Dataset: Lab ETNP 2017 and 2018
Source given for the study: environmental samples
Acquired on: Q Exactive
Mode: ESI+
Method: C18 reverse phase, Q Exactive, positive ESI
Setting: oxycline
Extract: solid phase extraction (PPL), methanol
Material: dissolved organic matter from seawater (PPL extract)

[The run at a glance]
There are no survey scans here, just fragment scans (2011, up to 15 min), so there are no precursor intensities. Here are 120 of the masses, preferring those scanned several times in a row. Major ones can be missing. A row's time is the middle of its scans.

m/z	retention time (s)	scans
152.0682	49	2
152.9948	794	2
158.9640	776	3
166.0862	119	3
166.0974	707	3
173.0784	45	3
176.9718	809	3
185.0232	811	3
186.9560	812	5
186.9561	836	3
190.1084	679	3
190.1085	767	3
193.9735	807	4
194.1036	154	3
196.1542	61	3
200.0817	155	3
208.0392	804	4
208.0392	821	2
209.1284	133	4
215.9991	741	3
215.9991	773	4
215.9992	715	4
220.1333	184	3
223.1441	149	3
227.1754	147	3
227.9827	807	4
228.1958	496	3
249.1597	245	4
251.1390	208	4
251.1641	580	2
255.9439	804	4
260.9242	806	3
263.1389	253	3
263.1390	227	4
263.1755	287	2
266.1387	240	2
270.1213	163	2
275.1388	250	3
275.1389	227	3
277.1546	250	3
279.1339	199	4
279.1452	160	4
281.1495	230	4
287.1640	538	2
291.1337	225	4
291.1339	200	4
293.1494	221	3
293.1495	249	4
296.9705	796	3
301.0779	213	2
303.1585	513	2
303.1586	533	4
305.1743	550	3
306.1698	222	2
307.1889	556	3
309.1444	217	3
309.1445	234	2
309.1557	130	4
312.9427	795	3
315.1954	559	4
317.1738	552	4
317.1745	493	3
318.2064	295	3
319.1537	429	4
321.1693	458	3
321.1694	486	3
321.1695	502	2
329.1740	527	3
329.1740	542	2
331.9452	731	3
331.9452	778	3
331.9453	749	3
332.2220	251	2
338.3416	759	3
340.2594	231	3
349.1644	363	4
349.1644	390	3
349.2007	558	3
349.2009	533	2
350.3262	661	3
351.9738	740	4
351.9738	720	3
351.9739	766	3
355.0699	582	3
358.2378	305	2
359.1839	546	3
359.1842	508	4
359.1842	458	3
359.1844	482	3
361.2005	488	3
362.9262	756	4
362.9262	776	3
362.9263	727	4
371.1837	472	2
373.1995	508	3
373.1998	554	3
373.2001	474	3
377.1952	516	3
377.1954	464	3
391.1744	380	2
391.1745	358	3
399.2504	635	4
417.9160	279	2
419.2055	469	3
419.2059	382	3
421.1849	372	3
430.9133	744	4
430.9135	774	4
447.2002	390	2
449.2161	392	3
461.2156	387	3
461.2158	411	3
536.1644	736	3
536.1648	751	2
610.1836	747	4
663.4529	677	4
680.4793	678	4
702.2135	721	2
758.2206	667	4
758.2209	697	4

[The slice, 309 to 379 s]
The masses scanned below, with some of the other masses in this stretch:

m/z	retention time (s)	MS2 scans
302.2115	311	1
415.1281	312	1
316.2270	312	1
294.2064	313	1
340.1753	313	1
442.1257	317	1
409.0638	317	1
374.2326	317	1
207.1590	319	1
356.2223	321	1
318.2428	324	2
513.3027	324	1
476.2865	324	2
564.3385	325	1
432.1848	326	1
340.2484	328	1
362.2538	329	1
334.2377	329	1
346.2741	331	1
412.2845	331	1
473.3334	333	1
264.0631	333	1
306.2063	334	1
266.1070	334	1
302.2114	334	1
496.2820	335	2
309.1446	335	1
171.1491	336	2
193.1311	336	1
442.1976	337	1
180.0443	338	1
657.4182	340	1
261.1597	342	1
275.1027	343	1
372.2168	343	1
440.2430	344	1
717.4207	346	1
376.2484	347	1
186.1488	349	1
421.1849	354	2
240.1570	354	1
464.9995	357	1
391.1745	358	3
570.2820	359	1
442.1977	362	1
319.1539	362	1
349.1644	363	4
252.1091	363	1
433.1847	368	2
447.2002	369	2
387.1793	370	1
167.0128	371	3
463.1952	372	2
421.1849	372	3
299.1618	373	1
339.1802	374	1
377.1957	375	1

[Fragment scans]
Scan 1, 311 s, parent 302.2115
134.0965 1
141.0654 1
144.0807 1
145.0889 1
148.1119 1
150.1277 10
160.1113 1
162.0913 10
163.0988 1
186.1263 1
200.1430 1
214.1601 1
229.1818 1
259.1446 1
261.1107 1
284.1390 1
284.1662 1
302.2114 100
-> Composition C19H28NO2+; not identified further. (p = 0.93).
Fragment ions:
- 134.0965 C9H12N+
- 144.0807 C10H10N+
- 148.1119 C10H14N+
- 150.1277 C10H16N+
- 160.1113 C11H14N+
- 162.0913 C10H12NO+
- 163.0988 C10H13NO+•
- 200.1430 C14H18N+
- 302.2114 precursor

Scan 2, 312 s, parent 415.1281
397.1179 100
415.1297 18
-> Tentative formulas, best first: C24H19N2O5+ 0.79; C16H23N4O7S+ 0.14. The first would be C24H18N2O5 as [M+H]+. Mass differences fit H2O to 397.1179.

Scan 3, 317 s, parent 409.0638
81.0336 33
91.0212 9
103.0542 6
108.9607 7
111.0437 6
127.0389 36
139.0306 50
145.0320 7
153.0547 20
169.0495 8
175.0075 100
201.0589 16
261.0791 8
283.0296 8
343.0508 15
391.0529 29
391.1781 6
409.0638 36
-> Formula C14H10F2N8O3S ([M+H]+), rings plus double bonds: 13. No structure assigned.
Fragment ions:
- 91.0212 C3H7OS+
- 103.0542 C8H7+
- 111.0437 C6H7O2+
- 201.0589 C7H7F2N4O+
- 391.0529 C14H9F2N8O2S+
- 409.0638 precursor

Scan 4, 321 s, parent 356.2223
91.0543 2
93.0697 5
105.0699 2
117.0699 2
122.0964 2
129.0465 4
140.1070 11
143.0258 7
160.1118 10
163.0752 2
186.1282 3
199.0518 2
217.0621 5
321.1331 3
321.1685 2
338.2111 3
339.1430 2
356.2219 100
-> Tentative composition C22H30NO3+. (p = 0.72).
Fragment ions:
- 91.0543 C7H7+
- 93.0697 C7H9+
- 105.0699 C8H9+
- 117.0699 C9H9+
- 122.0964 C8H12N+
- 140.1070 C8H14NO+
- 160.1118 C11H14N+
- 163.0752 C10H11O2+
- 186.1282 C13H16N+
- 338.2111 C22H28NO2+
- 356.2219 precursor

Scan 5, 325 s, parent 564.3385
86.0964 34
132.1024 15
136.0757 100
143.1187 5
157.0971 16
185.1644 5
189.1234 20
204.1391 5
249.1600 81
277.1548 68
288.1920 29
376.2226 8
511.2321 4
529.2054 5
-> Likely formula C28H45N5O7 ([M+H]+, ion C28H46N5O7+). (p = 0.99).
Fragment ions:
- 86.0964 C5H12N+
- 132.1024 C6H14NO2+
- 136.0757 C8H10NO+
- 143.1187 C7H15N2O+
- 157.0971 C7H13N2O2+
- 185.1644 C10H21N2O+
- 189.1234 C8H17N2O3+
- 204.1391 C13H18NO+
- 249.1600 C14H21N2O2+
- 277.1548 C15H21N2O3+
- 288.1920 C13H26N3O4+
- 376.2226 C20H30N3O4+

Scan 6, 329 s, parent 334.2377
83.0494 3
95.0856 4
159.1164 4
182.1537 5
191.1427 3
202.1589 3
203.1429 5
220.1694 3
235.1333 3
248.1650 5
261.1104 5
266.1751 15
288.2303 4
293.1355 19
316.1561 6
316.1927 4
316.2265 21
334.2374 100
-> Composition C20H32NO3+; not identified further. (p = 0.94).
Fragment ions:
- 83.0494 C5H7O+
- 95.0856 C7H11+
- 159.1164 C12H15+
- 182.1537 C11H20NO+
- 191.1427 C13H19O+
- 202.1589 C14H20N+
- 203.1429 C14H19O+
- 220.1694 C14H22NO+
- 235.1333 C14H19O3+
- 248.1650 C15H22NO2+
- 266.1751 C15H24NO3+
- 316.2265 C20H30NO2+
- 334.2374 precursor

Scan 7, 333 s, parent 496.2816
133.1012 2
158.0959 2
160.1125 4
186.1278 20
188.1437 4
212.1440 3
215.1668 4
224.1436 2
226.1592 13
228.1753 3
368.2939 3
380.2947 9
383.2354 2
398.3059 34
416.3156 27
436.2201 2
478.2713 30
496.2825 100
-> Level 4: C26H43NO6P+.
Fragment ions:
- 133.1012 C10H13+
- 158.0959 C11H12N+
- 160.1125 C11H14N+
- 186.1278 C13H16N+
- 188.1437 C13H18N+
- 212.1440 C15H18N+
- 215.1668 C15H21N+•
- 224.1436 C16H18N+
- 226.1592 C16H20N+
- 228.1753 C16H22N+
- 368.2939 C25H38NO+
- 383.2354 C21H36O4P+
- 398.3059 C26H40NO2+
- 416.3156 C26H42NO3+
- 478.2713 C26H41NO5P+
- 496.2825 precursor

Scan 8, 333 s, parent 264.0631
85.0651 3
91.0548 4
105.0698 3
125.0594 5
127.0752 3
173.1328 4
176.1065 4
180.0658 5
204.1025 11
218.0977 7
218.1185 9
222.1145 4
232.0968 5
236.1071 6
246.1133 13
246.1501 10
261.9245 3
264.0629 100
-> Small ions: 127.0752 C7H11O2+, 125.0594 C7H9O2+, 105.0698 C8H9+, 91.0548 C7H7+, 85.0651 C5H9O+.

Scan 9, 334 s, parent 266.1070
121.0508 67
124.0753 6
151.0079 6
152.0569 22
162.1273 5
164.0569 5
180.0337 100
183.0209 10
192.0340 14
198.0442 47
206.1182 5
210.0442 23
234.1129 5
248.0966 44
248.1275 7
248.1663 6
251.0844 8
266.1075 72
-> Likely formula C11H15N5OS ([M+H]+, ion C11H16N5OS+). (p = 0.92). Class: Imidazopyrimidines.
Structure candidates for C11H15N5OS [M+H]+, most likely first:
- 0.21 CC(C)=CCNc1nc(S(C)=O)nc2nc[nH]c12 (in silico)
- 0.79 none of these
Fragment ions:
- 121.0508 C5H5N4+
- 124.0753 C7H10NO+
- 151.0079 C5H3N4S+
- 152.0569 C5H6N5O+
- 164.0569 C6H6N5O+
- 180.0337 C6H6N5S+
- 192.0340 C7H6N5S+
- 198.0442 C6H8N5OS+
- 210.0442 C7H8N5OS+
- 248.0966 C11H14N5S+
- 266.1075 precursor

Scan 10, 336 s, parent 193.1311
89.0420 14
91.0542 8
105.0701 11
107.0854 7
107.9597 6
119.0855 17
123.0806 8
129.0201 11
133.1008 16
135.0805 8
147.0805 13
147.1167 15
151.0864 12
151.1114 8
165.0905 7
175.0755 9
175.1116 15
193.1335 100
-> Unknown.

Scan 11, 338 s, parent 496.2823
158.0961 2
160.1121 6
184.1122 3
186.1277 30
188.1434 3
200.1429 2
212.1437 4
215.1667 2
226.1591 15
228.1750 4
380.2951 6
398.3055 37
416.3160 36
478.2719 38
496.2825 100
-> Level 4: C26H43NO6P+.
Fragment ions:
- 158.0961 C11H12N+
- 160.1121 C11H14N+
- 184.1122 C13H14N+
- 186.1277 C13H16N+
- 188.1434 C13H18N+
- 200.1429 C14H18N+
- 212.1437 C15H18N+
- 226.1591 C16H20N+
- 228.1750 C16H22N+
- 398.3055 C26H40NO2+
- 416.3160 C26H42NO3+
- 478.2719 C26H41NO5P+
- 496.2825 precursor

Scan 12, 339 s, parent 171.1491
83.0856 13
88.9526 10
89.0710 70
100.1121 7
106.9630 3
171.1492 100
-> Likely formula C9H18N2O ([M+H]+, ion C9H19N2O+). (p = 0.93).
Structure candidates for C9H18N2O [M+H]+, most likely first:
- 0.08 2-amino-N-cyclohexylpropanamide, CC(N)C(=O)NC1CCCCC1
- 0.04 2-(methylamino)-N-(1-methylcyclopentyl)acetamide, CNCC(=O)NC1(C)CCCC1
- 0.04 1-Cyclohexyl-3-ethylurea, CCNC(=O)NC1CCCCC1
- 0.84 none of these
Fragment ions:
- 83.0856 C6H11+
- 89.0710 C3H9N2O+
- 100.1121 C6H14N+
- 171.1492 precursor

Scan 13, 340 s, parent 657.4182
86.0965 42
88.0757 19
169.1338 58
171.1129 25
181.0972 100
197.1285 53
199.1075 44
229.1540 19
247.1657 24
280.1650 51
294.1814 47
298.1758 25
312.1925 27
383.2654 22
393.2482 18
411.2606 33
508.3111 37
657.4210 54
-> Likely formula C31H56N6O9 ([M+H]+, ion C31H57N6O9+). (p = 0.96).
Fragment ions:
- 86.0965 C5H12N+
- 88.0757 C4H10NO+
- 169.1338 C9H17N2O+
- 171.1129 C8H15N2O2+
- 181.0972 C9H13N2O2+
- 197.1285 C10H17N2O2+
- 199.1075 C9H15N2O3+
- 229.1540 C11H21N2O3+
- 280.1650 C14H22N3O3+
- 294.1814 C15H24N3O3+
- 298.1758 C14H24N3O4+
- 312.1925 C15H26N3O4+
- 411.2606 C20H35N4O5+
- 508.3111 C25H42N5O6+
- 657.4210 precursor

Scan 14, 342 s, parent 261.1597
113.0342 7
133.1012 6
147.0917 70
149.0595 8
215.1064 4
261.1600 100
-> Likely formula C15H20N2O2 ([M+H]+, ion C15H21N2O2+). (p = 0.81).
Fragment ions:
- 113.0342 C4H5N2O2+
- 133.1012 C10H13+
- 147.0917 C9H11N2+
- 149.0595 C9H9O2+
- 215.1064 C14H15O2+
- 261.1600 precursor

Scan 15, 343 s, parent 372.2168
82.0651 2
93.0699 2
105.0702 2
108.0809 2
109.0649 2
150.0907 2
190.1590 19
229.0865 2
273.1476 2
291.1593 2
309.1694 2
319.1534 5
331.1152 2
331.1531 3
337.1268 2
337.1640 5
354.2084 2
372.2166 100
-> Tentative composition C22H30NO4+. (p = 0.83).
Fragment ions:
- 82.0651 C5H8N+
- 93.0699 C7H9+
- 105.0702 C8H9+
- 108.0809 C7H10N+
- 109.0649 C7H9O+
- 150.0907 C9H12NO+
- 190.1590 C13H20N+
- 229.0865 C14H13O3+
- 273.1476 C17H21O3+
- 291.1593 C17H23O4+
- 372.2166 precursor

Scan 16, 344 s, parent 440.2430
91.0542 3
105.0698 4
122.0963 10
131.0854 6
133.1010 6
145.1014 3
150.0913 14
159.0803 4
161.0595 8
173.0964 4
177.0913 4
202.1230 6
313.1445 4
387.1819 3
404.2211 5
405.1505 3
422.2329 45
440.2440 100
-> Composition C26H34NO5+; not identified further. (p = 1.00).
Fragment ions:
- 91.0542 C7H7+
- 105.0698 C8H9+
- 122.0963 C8H12N+
- 131.0854 C10H11+
- 133.1010 C10H13+
- 145.1014 C11H13+
- 150.0913 C9H12NO+
- 159.0803 C11H11O+
- 161.0595 C10H9O2+
- 173.0964 C12H13O+
- 177.0913 C11H13O2+
- 202.1230 C13H16NO+
- 313.1445 C19H21O4+
- 404.2211 C26H30NO3+
- 422.2329 C26H32NO4+
- 440.2440 precursor

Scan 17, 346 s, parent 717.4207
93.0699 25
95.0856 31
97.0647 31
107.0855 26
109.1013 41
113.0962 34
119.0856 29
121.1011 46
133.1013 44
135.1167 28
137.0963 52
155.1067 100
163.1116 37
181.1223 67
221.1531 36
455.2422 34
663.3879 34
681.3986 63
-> Composition C40H61O11+; not identified further. (p = 0.97).
Fragment ions:
- 93.0699 C7H9+
- 95.0856 C7H11+
- 97.0647 C6H9O+
- 107.0855 C8H11+
- 109.1013 C8H13+
- 113.0962 C7H13O+
- 119.0856 C9H11+
- 121.1011 C9H13+
- 133.1013 C10H13+
- 135.1167 C10H15+
- 137.0963 C9H13O+
- 155.1067 C9H15O2+
- 163.1116 C11H15O+
- 181.1223 C11H17O2+
- 221.1531 C14H21O2+
- 455.2422 C27H35O6+
- 663.3879 C40H55O8+
- 681.3986 C40H57O9+

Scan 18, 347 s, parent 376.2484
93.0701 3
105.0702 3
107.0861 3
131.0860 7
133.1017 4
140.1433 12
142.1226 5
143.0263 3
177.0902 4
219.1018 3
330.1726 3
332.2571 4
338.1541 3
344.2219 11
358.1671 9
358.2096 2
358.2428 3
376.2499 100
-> Composition C22H34NO4+; not identified further. (p = 0.92).
Fragment ions:
- 93.0701 C7H9+
- 105.0702 C8H9+
- 107.0861 C8H11+
- 131.0860 C10H11+
- 133.1017 C10H13+
- 140.1433 C9H18N+
- 142.1226 C8H16NO+
- 177.0902 C11H13O2+
- 219.1018 C13H15O3+
- 332.2571 C21H34NO2+
- 344.2219 C21H30NO3+
- 376.2499 precursor

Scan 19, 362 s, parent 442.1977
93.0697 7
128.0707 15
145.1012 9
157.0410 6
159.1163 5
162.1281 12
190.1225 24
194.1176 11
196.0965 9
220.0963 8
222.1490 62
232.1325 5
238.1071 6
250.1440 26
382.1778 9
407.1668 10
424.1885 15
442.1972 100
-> Tentative formulas, best first: C21H33NO7P+ 0.69. The first would be C21H32NO7P as [M+H]+. If C21H33NO7P+: assigned product ions: 424.1885 C21H31NO6P+, 382.1778 C19H29NO5P+, 250.1440 C14H20NO3+, 238.1071 C12H16NO4+, 232.1325 C14H18NO2+, 222.1490 C13H20NO2+, 220.0963 C12H14NO3+, 196.0965 C10H14NO3+, 194.1176 C11H16NO2+, 190.1225 C12H16NO+, 162.1281 C11H16N+, 159.1163 C12H15+, 145.1012 C11H13+, 128.0707 C6H10NO2+, 93.0697 C7H9+. Mass differences fit H2O to 424.1885, C2H4O2 to 382.1778.

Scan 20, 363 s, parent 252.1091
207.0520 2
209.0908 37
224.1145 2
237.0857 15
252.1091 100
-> Tentative composition C10H14N5O3+. (p = 0.69).
Fragment ions:
- 207.0520 C8H7N4O3+
- 209.0908 C8H11N5O2+•
- 224.1145 C9H14N5O2+
- 237.0857 C9H11N5O3+•
- 252.1091 precursor

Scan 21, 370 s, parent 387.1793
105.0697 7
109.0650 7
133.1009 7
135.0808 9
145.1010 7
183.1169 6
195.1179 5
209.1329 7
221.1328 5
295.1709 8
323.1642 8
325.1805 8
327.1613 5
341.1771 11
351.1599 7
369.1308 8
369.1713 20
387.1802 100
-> Composition C22H27O6+; not identified further. (p = 0.97).
Fragment ions:
- 105.0697 C8H9+
- 109.0650 C7H9O+
- 133.1009 C10H13+
- 135.0808 C9H11O+
- 145.1010 C11H13+
- 183.1169 C14H15+
- 209.1329 C16H17+
- 221.1328 C17H17+
- 323.1642 C21H23O3+
- 325.1805 C21H25O3+
- 351.1599 C22H23O4+
- 387.1802 precursor

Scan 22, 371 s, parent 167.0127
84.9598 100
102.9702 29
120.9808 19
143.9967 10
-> Reads as inorganic or metal-containing ion. (p = 0.80)

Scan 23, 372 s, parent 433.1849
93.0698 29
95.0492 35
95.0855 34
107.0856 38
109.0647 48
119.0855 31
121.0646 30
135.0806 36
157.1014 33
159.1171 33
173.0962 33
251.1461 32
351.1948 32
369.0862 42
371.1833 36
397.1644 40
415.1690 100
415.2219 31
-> Mass differences fit 2 H2O to 397.1644. Small ions: 159.1171 C12H15+, 157.1014 C12H13+, 135.0806 C9H11O+, 121.0646 C8H9O+, 119.0855 C9H11+, 109.0647 C7H9O+, 107.0856 C8H11+, 95.0855 C7H11+, 95.0492 C6H7O+, 93.0698 C7H9+.

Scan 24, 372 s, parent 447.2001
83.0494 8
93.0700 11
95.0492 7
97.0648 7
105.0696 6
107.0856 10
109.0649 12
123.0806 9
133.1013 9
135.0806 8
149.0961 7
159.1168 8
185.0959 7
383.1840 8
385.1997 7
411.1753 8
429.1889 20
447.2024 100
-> Tentative composition C24H31O8+. (p = 0.79).
Fragment ions:
- 83.0494 C5H7O+
- 93.0700 C7H9+
- 95.0492 C6H7O+
- 97.0648 C6H9O+
- 105.0696 C8H9+
- 107.0856 C8H11+
- 109.0649 C7H9O+
- 123.0806 C8H11O+
- 133.1013 C10H13+
- 135.0806 C9H11O+
- 149.0961 C10H13O+
- 159.1168 C12H15+
- 185.0959 C13H13O+
- 383.1840 C23H27O5+
- 385.1997 C23H29O5+
- 447.2024 precursor

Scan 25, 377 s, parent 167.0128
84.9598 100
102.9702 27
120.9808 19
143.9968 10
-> Reads as inorganic or metal-containing ion. (p = 0.80)

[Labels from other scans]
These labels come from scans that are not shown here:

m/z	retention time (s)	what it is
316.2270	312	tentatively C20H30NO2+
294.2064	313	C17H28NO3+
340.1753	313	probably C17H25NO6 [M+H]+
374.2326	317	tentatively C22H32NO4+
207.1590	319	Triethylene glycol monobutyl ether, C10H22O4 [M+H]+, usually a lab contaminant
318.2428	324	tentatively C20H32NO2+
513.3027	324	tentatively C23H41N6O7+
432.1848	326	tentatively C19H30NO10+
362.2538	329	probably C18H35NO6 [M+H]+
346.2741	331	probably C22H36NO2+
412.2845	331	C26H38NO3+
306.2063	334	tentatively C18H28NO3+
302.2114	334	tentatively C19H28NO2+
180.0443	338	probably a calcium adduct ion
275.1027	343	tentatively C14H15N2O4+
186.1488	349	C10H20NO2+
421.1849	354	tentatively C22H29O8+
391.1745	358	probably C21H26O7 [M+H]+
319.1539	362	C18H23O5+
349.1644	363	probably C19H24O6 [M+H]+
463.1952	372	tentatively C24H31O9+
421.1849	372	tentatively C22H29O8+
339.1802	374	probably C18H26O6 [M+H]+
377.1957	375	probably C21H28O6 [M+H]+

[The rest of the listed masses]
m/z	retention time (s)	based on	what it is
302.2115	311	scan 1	C19H28NO2+
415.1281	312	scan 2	unknown
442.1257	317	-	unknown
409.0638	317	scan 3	probably C14H10F2N8O3S [M+H]+
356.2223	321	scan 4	tentatively C22H30NO3+
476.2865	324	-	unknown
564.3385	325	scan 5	probably C28H45N5O7 [M+H]+
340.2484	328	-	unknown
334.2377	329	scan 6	C20H32NO3+
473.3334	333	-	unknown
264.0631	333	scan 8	unknown
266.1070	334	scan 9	probably C11H15N5OS [M+H]+
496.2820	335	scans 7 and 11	C26H43NO6P+
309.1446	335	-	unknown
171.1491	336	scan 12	probably C9H18N2O [M+H]+
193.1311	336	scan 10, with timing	probably [M+Na]+ of the molecule that gives 171.1491 (C9H18N2O)
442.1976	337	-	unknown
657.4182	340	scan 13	probably C31H56N6O9 [M+H]+
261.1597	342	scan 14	probably C15H20N2O2 [M+H]+
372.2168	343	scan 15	tentatively C22H30NO4+
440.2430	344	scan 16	C26H34NO5+
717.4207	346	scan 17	C40H61O11+
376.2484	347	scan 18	C22H34NO4+
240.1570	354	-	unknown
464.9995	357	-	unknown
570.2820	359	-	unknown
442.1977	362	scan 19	unknown
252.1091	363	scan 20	tentatively C10H14N5O3+
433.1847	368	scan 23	unknown
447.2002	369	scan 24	tentatively C24H31O8+
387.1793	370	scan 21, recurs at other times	C22H27O6+ (perhaps background, or a peak's tail)
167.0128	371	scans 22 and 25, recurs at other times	probably an inorganic or metal-containing ion (perhaps background, or a peak's tail)
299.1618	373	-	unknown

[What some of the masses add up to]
- At 336 s, 2 masses probably come from one molecule, C9H18N2O: 171.1491 [M+H]+ and 193.1311 [M+Na]+.